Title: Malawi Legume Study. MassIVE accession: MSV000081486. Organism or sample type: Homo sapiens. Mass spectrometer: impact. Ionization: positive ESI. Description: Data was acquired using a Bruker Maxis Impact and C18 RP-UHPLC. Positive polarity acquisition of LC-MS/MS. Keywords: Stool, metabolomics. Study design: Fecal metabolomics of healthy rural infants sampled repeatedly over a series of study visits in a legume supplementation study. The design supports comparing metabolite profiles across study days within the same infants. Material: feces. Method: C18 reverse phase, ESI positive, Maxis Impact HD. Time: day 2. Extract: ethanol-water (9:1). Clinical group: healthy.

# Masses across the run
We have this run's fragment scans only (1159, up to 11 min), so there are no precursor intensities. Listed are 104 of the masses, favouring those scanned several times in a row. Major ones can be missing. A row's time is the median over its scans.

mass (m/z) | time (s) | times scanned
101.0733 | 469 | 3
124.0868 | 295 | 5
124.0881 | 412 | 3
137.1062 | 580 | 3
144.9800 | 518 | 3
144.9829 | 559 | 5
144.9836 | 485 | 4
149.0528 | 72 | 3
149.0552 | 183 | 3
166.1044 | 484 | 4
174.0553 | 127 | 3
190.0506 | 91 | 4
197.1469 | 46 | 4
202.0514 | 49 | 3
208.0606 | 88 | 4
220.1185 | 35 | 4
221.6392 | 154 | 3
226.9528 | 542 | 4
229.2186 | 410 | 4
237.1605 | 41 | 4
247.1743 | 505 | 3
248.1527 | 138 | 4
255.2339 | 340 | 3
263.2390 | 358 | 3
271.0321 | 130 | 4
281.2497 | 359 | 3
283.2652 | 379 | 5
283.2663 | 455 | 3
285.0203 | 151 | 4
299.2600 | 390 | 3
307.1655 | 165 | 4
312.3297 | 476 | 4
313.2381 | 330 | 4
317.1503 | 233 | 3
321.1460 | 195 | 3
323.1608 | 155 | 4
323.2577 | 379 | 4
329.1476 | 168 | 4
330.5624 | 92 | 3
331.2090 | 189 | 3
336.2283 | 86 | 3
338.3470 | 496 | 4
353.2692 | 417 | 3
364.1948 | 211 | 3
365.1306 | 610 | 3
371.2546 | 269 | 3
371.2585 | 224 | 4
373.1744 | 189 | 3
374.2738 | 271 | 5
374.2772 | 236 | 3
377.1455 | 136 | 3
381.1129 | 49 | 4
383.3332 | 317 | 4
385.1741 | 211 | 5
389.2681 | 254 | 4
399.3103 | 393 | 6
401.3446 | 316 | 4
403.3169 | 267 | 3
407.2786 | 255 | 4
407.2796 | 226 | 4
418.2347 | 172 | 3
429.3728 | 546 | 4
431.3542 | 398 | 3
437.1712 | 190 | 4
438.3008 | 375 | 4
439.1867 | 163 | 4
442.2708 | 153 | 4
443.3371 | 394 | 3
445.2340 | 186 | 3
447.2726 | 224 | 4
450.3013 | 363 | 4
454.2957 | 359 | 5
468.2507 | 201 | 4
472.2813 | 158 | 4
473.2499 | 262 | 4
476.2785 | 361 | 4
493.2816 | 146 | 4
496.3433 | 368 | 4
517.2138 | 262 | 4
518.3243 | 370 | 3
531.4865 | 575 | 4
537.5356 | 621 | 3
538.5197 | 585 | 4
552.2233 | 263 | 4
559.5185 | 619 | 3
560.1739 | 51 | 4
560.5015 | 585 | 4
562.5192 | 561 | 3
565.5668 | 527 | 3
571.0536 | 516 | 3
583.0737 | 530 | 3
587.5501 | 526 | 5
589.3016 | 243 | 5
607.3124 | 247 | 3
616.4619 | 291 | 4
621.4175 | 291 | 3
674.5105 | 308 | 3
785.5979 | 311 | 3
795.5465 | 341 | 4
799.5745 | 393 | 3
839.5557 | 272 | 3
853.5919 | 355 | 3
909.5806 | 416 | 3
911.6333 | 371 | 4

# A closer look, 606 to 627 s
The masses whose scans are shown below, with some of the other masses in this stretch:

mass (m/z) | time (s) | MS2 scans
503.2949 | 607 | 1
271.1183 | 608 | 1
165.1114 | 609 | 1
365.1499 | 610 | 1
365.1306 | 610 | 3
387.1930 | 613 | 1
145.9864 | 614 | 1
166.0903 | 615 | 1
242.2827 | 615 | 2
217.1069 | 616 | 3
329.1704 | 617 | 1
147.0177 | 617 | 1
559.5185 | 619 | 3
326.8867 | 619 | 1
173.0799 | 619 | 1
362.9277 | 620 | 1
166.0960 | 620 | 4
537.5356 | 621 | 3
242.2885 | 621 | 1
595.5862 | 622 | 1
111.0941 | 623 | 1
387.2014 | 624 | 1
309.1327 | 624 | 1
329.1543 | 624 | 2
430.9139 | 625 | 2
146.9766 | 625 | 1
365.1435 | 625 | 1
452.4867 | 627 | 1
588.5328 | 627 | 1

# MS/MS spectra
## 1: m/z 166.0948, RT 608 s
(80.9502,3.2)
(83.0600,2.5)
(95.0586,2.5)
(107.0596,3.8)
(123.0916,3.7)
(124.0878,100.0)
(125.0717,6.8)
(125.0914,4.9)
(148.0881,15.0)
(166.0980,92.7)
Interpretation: C8H12N3O+; most likely C8H11N3O as [M+H]+. No structure assigned.
Ranked candidates for C8H11N3O [M+H]+:
- CC(=O)Nc1ccc(C)c(N)n1 (in silico) 8%
- CC(=O)Nc1cc(C)cc(N)n1 (in silico) 4%
- CC(=O)Nc1nc(N)ccc1C (in silico) 3%
- not listed 85%
Peak formulas, by exact mass:
- m/z 166.0980 C8H12N3O+ precursor
- m/z 148.0881 C8H10N3+
- m/z 125.0717 C6H9N2O+
- m/z 124.0878 C6H10N3+

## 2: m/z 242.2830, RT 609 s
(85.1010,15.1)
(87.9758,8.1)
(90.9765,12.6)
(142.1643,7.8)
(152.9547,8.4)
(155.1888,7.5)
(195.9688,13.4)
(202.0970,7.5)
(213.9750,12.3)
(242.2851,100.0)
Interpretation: Best ion formula, uncertain: C16H36N+. A better scan would help confirm this.

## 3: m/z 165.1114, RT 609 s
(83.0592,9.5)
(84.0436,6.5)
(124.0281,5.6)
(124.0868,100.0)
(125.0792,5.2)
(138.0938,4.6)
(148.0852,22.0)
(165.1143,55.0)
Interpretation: Mass differences fit NH3 to 148.0852. Ranked ion formulas (unconfirmed): C6H14N4Na+, score 0.24.

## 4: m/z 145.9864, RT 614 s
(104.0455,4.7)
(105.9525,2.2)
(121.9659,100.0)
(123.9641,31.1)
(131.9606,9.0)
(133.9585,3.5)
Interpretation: Likely inorganic or metal-containing ion.

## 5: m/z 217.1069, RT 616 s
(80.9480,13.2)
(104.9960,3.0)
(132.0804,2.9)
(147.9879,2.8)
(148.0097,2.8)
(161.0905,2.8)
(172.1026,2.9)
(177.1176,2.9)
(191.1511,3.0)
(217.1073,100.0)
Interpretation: Likely inorganic or metal-containing ion. A better scan would help confirm this.

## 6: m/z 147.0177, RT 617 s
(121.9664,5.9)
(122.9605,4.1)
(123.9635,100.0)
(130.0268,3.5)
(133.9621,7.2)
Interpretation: Likely inorganic or metal-containing ion.

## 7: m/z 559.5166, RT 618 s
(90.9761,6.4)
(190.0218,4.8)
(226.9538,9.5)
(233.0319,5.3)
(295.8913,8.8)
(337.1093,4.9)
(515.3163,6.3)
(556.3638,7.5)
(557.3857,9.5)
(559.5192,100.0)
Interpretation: Best ion formula, uncertain: C34H68N2NaO2+. This ion alone may not settle the call.

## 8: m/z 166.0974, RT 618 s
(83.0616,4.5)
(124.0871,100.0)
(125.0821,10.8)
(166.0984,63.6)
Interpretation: C8H12N3O+; most likely C8H11N3O as [M+H]+. No structure assigned.
Ranked candidates for C8H11N3O [M+H]+:
- N-(2,5-dimethylpyrimidin-4-yl)acetamide, CC(=O)Nc1nc(C)ncc1C (in silico) 9%
- CC(=O)Nc1cnc(C)nc1C (in silico) 4%
- CC(=O)Nc1nc(C)cnc1C (in silico) 4%
- not listed 83%
Peak formulas, by exact mass:
- m/z 166.0984 C8H12N3O+ precursor
- m/z 124.0871 C6H10N3+
- m/z 83.0616 C4H7N2+

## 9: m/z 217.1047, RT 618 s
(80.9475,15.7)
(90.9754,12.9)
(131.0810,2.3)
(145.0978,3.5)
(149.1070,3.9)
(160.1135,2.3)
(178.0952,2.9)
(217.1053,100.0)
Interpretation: Likely inorganic or metal-containing ion. A better scan would help confirm this.

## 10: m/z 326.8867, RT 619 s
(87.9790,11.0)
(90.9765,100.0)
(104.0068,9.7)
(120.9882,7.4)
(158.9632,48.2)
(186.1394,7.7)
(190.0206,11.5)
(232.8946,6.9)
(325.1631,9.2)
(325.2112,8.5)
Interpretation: Likely inorganic or metal-containing ion. A better scan would help confirm this.

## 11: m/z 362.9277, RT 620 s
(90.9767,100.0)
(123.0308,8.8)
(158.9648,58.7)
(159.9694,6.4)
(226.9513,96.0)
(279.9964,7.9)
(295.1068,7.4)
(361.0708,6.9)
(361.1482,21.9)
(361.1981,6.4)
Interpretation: Likely salt cluster ion.

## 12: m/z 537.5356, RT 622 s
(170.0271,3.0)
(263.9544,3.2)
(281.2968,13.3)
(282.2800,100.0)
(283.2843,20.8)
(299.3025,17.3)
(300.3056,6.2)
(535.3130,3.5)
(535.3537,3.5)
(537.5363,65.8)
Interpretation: [M+H]+ of C34H68N2O2; a weak lead is N-[2-(hexadecanoylamino)ethyl]hexadecanamide, CCCCCCCCCCCCCCCC(=O)NCCNC(=O)CCCCCCCCCCCCCCC or something close to it. A better scan would help confirm this.
Peak formulas, by exact mass:
- m/z 537.5363 C34H69N2O2+ precursor
- m/z 282.2800 C18H36NO+
- m/z 281.2968 C18H37N2+

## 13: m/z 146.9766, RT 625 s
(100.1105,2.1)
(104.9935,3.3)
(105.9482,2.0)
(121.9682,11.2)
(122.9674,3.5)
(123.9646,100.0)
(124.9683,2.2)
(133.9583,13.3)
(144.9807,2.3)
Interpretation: Likely inorganic or metal-containing ion.

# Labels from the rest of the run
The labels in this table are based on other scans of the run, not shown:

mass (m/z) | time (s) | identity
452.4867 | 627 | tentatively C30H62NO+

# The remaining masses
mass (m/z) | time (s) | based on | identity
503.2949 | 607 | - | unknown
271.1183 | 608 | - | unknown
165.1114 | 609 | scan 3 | unknown
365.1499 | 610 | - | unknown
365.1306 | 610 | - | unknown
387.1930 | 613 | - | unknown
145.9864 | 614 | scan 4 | probably an inorganic or metal-containing ion
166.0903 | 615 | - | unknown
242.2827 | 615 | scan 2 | tentatively C16H36N+
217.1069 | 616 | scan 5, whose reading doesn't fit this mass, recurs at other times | unknown (perhaps background, or a peak's tail)
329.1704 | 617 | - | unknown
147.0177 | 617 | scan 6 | probably an inorganic or metal-containing ion
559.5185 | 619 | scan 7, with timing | probably [M+Na]+ of the molecule that gives 537.5356 (tentatively N-[2-(hexadecanoylamino)ethyl]hexadecanamide or an isomer), usually a lab contaminant
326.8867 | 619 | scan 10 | probably an inorganic or metal-containing ion
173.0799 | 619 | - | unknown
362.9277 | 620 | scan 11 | probably a salt cluster ion
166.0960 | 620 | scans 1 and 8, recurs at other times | probably C8H11N3O [M+H]+ (perhaps background, or a peak's tail)
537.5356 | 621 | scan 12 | tentatively N-[2-(hexadecanoylamino)ethyl]hexadecanamide or an isomer, C34H68N2O2 [M+H]+, usually a lab contaminant
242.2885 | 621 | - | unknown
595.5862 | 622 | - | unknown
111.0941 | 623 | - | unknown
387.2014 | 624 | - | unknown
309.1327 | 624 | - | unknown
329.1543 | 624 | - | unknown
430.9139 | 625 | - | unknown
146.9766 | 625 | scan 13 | probably an inorganic or metal-containing ion
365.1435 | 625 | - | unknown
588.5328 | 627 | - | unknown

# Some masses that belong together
- At 621 s, 2 masses probably come from one molecule, tentatively N-[2-(hexadecanoylamino)ethyl]hexadecanamide or an isomer (C34H68N2O2), usually a lab contaminant: 537.5356 [M+H]+ and 559.5185 [M+Na]+.